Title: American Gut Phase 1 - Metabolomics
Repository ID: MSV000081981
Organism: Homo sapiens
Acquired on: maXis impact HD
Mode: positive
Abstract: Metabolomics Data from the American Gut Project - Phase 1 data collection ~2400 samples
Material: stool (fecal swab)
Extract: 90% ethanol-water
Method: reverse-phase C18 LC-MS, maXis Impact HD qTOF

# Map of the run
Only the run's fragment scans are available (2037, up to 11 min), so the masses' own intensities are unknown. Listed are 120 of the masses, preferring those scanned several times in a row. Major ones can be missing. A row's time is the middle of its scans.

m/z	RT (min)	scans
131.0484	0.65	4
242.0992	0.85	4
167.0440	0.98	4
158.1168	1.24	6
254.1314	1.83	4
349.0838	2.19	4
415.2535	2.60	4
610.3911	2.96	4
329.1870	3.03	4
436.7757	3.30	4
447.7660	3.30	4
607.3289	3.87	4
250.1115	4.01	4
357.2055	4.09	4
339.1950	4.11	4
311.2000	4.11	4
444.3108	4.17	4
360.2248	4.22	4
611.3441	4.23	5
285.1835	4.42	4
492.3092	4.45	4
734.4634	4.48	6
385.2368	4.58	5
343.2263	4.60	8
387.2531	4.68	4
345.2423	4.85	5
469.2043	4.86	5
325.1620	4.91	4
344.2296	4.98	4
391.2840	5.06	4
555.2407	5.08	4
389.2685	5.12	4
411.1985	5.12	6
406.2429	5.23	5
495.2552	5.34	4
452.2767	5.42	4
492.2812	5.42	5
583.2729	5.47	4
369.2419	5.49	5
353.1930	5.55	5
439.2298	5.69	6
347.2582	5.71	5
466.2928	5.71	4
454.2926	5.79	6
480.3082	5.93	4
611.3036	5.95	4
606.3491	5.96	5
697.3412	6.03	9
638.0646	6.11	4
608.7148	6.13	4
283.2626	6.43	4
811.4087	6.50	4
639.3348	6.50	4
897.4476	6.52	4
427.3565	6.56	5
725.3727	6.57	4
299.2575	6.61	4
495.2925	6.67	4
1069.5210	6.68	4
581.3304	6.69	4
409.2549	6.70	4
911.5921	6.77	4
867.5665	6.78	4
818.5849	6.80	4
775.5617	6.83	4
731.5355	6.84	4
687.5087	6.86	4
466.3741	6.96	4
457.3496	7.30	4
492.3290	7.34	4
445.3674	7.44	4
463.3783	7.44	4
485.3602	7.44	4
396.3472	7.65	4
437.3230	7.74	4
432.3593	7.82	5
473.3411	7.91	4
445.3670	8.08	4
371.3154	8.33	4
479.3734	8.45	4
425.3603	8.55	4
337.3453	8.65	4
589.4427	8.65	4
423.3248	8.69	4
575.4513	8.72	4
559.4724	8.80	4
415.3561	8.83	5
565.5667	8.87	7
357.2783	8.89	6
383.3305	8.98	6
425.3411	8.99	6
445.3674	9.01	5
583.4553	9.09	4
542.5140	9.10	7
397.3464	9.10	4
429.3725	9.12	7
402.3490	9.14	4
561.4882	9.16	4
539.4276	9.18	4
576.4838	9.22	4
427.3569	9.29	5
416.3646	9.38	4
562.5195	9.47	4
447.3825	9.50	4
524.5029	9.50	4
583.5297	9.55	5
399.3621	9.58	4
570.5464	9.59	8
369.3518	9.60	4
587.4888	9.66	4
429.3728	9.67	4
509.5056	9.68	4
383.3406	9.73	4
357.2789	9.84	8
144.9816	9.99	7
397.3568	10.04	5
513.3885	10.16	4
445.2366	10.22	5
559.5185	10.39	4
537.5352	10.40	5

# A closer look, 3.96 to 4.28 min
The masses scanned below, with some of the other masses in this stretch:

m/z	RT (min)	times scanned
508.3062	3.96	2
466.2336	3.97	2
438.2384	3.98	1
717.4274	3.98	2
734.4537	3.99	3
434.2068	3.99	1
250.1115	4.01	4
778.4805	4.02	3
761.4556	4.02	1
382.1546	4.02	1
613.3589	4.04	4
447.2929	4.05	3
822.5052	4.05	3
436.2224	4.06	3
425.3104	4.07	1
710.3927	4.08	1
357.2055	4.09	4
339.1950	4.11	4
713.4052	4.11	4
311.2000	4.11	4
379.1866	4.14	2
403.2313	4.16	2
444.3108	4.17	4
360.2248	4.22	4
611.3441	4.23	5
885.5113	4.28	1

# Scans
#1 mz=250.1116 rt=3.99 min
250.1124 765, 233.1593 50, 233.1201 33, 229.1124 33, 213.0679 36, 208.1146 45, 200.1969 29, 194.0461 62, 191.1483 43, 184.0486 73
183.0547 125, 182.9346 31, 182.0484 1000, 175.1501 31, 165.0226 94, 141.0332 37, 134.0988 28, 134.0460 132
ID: Precursor loses C5H8 to 182.0484. Candidate ion formulas, none certain: C10H20NO4S+, score 0.16. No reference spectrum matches.

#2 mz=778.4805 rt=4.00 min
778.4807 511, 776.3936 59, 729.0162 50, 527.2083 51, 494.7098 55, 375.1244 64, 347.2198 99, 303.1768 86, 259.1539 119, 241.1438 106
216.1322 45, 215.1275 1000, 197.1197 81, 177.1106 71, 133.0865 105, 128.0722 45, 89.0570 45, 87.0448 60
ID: C35H72NO17+; most likely C35H68O17 as [M+NH4]+. No structure assigned. A better scan would help confirm this.
Possible structures for C35H68O17 [M+NH4]+ (probability):
  O=C(O)CCCCCCCC(=O)OCCOCCOCCOCCOCCOCCOCCOCCOCCOCCOCCOCCOCCO (in silico): 18%
  none of these: 82%
Annotated peaks:
  177.1106 C8H17O4+
  215.1275 C11H19O4+
  241.1438 C13H21O4+
  259.1539 C13H23O5+
  347.2198 C21H31O4+
  778.4807 precursor

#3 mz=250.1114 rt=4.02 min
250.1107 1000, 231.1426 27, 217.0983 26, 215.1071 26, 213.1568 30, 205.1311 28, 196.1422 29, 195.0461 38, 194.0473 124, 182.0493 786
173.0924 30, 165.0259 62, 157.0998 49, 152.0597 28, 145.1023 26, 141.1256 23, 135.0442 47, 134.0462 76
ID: Precursor loses C4H8 to 194.0473, C5H8 to 182.0493. Formula: undetermined. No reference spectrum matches.

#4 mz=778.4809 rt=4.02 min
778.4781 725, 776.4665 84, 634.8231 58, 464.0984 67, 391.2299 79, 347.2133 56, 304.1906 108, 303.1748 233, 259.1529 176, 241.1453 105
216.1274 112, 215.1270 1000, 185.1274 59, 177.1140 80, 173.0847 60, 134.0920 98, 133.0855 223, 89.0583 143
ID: C35H72NO17+; most likely C35H68O17 as [M+NH4]+. No structure assigned. A better scan would help confirm this.
Possible structures for C35H68O17 [M+NH4]+ (probability):
  O=C(O)CCCCCCCC(=O)OCCOCCOCCOCCOCCOCCOCCOCCOCCOCCOCCOCCOCCO (in silico): 16%
  none of these: 84%
Annotated peaks:
  89.0583 C4H9O2+
  133.0855 C6H13O3+
  215.1270 C11H19O4+
  241.1453 C16H19NO+•
  259.1529 C13H23O5+
  303.1748 C22H23O+
  304.1906 C18H26NO3+
  391.2299 C19H35O8+
  778.4781 precursor

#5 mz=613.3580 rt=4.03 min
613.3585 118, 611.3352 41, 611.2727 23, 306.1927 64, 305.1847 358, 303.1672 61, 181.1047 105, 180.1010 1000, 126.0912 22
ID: Best ion formula, uncertain: C33H49N4O7+. Likely class: Tetrapyrroles and derivatives.
Annotated peaks:
  180.1010 C10H14NO2+
  303.1672 C17H23N2O3+
  305.1847 C17H25N2O3+
  613.3585 precursor

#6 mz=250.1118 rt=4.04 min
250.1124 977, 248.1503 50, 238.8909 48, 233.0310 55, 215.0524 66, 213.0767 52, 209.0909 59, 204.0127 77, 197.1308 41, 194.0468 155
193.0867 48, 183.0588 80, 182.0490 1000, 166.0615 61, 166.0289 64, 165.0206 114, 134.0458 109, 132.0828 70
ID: Precursor loses C5H8 to 182.0490. Formula: undetermined. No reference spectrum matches.

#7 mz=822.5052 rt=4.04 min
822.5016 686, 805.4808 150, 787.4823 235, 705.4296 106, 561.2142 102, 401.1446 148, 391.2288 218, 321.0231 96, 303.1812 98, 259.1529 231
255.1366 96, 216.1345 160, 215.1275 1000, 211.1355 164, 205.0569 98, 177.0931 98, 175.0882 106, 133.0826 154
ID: C37H76NO18+; most likely C37H72O18 as [M+NH4]+. No structure assigned. A better scan would help confirm this.
Possible structures for C37H72O18 [M+NH4]+ (probability):
  O=C(O)CCCCCCCC(=O)OCCOCCOCCOCCOCCOCCOCCOCCOCCOCCOCCOCCOCCOCCO (in silico): 14%
  none of these: 86%
Annotated peaks:
  211.1355 C15H17N+•
  215.1275 C11H19O4+
  255.1366 C17H19O2+
  259.1529 C13H23O5+
  321.0231 C14H9O9+
  391.2288 C19H35O8+
  705.4296 C35H63NO13+•
  805.4808 C37H73O18+
  822.5016 precursor

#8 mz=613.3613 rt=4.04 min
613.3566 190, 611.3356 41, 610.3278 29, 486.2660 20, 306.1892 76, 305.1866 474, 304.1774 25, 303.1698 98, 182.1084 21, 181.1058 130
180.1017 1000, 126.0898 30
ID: Best ion formula, uncertain: C33H49N4O7+.
Annotated peaks:
  180.1017 C10H14NO2+
  303.1698 C17H23N2O3+
  613.3566 precursor

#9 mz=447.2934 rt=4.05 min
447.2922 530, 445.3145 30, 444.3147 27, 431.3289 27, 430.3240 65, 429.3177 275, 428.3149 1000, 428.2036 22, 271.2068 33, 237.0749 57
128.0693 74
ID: Best ion formula, uncertain: C21H44NaO8+. This ion alone may not settle the call. Some main peaks are unassigned, so the spectrum may be mixed.

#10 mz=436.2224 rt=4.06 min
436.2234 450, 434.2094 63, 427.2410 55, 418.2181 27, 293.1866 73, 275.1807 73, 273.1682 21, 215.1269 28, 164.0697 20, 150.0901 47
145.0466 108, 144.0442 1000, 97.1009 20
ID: Best ion formula, uncertain: C25H30N3O4+.
Annotated peaks:
  144.0442 C9H6NO+
  150.0901 C9H12NO+
  436.2234 precursor

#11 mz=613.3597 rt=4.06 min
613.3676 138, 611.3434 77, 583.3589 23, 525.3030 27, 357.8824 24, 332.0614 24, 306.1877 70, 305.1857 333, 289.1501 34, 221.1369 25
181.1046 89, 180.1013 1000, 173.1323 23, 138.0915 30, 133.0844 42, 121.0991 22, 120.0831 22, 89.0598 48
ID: Best ion formula, uncertain: C33H49N4O7+.
Annotated peaks:
  180.1013 C10H14NO2+
  305.1857 C17H25N2O3+

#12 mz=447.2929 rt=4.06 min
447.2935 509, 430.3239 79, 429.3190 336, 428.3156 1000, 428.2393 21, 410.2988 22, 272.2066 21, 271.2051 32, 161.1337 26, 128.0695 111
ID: Best ion formula, uncertain: C21H44NaO8+. This ion alone may not settle the call. Some main peaks are unassigned, so the spectrum may be mixed.

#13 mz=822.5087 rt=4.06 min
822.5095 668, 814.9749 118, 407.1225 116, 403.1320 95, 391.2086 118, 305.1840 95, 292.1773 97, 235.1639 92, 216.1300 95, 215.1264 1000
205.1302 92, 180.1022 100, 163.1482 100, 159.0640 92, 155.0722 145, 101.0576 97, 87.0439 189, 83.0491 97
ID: By mass alone: 163.1482 C12H19+, 87.0439 C4H7O2+, 83.0491 C5H7O+. Formula: undetermined. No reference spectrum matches.

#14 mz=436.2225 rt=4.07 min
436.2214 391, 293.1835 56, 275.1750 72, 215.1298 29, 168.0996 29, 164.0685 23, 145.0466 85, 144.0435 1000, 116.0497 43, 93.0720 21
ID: Best ion formula, uncertain: C25H30N3O4+.
Annotated peaks:
  116.0497 C8H6N+
  144.0435 C9H6NO+
  275.1750 C16H23N2O2+
  293.1835 C16H25N2O3+
  436.2214 precursor

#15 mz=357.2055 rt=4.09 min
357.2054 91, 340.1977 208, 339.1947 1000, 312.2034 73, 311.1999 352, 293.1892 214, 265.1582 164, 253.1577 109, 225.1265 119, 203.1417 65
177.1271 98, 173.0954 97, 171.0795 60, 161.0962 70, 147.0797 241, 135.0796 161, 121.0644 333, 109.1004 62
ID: Composition C22H29O4+; not identified further. Likely class: Steroids and steroid derivatives.
Annotated peaks:
  109.1004 C8H13+
  121.0644 C8H9O+
  135.0796 C9H11O+
  147.0797 C10H11O+
  161.0962 C11H13O+
  171.0795 C12H11O+
  173.0954 C12H13O+
  177.1271 C12H17O+
  203.1417 C14H19O+
  225.1265 C16H17O+
  253.1577 C18H21O+
  265.1582 C19H21O+
  293.1892 C21H25O+
  311.1999 C21H27O2+
  339.1947 C22H27O3+
  357.2054 precursor

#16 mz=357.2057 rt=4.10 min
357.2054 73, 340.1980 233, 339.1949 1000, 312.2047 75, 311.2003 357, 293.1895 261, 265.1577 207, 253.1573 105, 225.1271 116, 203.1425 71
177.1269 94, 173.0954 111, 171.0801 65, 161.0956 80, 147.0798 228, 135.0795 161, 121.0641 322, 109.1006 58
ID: Composition C22H29O4+; not identified further. Likely class: Steroids and steroid derivatives.
Annotated peaks:
  109.1006 C8H13+
  121.0641 C8H9O+
  135.0795 C9H11O+
  147.0798 C10H11O+
  161.0956 C11H13O+
  171.0801 C12H11O+
  173.0954 C12H13O+
  177.1269 C12H17O+
  203.1425 C14H19O+
  225.1271 C16H17O+
  253.1573 C18H21O+
  265.1577 C19H21O+
  293.1895 C21H25O+
  311.2003 C21H27O2+
  339.1949 C22H27O3+
  357.2054 precursor

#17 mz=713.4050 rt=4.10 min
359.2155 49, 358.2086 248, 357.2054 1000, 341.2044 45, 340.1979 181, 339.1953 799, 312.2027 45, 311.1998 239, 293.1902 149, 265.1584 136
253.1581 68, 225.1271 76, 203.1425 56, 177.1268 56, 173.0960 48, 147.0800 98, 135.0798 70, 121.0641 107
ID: Composition C44H57O8+; not identified further. Likely class: Steroids and steroid derivatives.
Annotated peaks:
  121.0641 C8H9O+
  135.0798 C9H11O+
  147.0800 C10H11O+
  173.0960 C12H13O+
  177.1268 C12H17O+
  203.1425 C14H19O+
  225.1271 C16H17O+
  253.1581 C18H21O+
  265.1584 C19H21O+
  293.1902 C21H25O+
  311.1998 C21H27O2+
  339.1953 C22H27O3+
  357.2054 C22H29O4+

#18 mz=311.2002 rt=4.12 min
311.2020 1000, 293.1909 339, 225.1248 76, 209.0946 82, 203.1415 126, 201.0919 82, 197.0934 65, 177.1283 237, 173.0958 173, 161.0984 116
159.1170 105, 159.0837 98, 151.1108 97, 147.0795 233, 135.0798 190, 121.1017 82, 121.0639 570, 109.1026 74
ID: By mass alone: 159.1170 C12H15+. Formula: undetermined. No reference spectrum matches.

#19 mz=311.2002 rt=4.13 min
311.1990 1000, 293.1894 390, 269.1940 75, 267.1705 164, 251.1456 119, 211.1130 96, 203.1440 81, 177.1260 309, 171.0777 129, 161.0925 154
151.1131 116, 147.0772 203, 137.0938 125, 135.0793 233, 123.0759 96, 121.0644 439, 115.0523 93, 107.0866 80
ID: Composition C21H27O2+; not identified further. May be an in-source fragment.

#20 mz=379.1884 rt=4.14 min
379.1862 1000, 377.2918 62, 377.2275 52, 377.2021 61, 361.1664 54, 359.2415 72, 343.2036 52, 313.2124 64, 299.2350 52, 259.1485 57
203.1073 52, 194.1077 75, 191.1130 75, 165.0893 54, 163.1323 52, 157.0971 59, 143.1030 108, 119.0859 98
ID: Composition C22H28NaO4+; not identified further. This ion alone may not settle the call.

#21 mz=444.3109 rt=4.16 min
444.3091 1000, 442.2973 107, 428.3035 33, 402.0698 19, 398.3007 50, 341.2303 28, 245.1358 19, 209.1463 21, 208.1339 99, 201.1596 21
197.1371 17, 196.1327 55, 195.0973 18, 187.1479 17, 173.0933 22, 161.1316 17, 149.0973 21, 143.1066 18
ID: Composition C27H42NO4+; not identified further. A better scan would help confirm this.

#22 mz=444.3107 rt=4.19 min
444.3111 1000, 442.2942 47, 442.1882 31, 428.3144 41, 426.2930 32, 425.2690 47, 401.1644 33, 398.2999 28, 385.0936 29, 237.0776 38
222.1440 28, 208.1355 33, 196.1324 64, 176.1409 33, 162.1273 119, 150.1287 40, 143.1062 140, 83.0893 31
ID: Composition C27H42NO4+; not identified further.

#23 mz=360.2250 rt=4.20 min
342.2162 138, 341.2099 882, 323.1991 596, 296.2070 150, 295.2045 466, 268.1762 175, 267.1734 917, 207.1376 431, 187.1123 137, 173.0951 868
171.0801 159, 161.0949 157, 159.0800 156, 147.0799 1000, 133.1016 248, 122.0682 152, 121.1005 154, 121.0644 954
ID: By mass alone: 133.1016 C10H13+, 121.1005 C9H13+. Formula: undetermined. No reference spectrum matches.

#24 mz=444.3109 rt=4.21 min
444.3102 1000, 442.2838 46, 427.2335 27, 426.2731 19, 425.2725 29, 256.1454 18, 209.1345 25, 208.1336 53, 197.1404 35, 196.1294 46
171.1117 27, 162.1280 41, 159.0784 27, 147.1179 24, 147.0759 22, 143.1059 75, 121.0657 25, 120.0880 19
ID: Composition C27H42NO4+; not identified further. A better scan would help confirm this.

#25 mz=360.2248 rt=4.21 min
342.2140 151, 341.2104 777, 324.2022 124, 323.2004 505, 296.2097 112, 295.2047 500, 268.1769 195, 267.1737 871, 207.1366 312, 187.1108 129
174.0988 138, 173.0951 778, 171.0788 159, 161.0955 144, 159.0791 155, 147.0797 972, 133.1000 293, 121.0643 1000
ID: By mass alone: 133.1000 C10H13+. Formula: undetermined. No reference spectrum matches.

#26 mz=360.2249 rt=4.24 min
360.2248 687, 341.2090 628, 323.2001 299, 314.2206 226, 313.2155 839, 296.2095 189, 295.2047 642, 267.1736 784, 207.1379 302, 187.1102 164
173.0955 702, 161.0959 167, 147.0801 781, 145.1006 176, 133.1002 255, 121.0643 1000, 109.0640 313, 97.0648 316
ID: By mass alone: 145.1006 C11H13+, 133.1002 C10H13+, 97.0648 C6H9O+. Formula: undetermined. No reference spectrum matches.

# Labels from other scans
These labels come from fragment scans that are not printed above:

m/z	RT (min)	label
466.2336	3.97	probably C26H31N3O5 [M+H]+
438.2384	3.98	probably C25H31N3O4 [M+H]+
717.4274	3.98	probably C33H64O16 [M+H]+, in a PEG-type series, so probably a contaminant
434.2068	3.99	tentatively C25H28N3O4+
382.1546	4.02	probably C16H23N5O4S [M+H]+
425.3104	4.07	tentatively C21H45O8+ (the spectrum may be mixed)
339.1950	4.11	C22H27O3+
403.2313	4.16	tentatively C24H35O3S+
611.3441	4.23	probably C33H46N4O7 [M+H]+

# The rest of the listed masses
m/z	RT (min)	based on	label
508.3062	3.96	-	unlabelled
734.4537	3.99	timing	probably [M+NH4]+ of the molecule that gives 717.4274 (C33H64O16), in a PEG-type series, so probably a contaminant
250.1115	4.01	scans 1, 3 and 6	unlabelled
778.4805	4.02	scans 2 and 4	probably C35H68O17 [M+NH4]+
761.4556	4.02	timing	probably [M+H]+ of the molecule that gives 778.4805 (C35H68O17)
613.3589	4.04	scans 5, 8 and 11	tentatively C33H49N4O7+
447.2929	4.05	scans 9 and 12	tentatively C21H44NaO8+ (the spectrum may be mixed)
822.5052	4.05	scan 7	probably C37H72O18 [M+NH4]+
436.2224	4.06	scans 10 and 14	tentatively C25H30N3O4+
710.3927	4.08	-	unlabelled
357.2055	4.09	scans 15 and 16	C22H29O4+
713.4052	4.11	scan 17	C44H57O8+
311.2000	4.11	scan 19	probably C21H27O2+
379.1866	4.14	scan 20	probably C22H28NaO4+
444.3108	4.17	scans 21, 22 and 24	probably C27H42NO4+
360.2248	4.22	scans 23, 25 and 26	unlabelled
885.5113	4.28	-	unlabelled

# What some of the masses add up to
- At 3.98 min, 2 masses probably come from one molecule, C33H64O16, in a PEG-type series, so probably a contaminant: 717.4274 [M+H]+ and 734.4537 [M+NH4]+.
- At 4.02 min, 2 masses probably come from one molecule, C35H68O17: 778.4805 [M+NH4]+ and 761.4556 [M+H]+.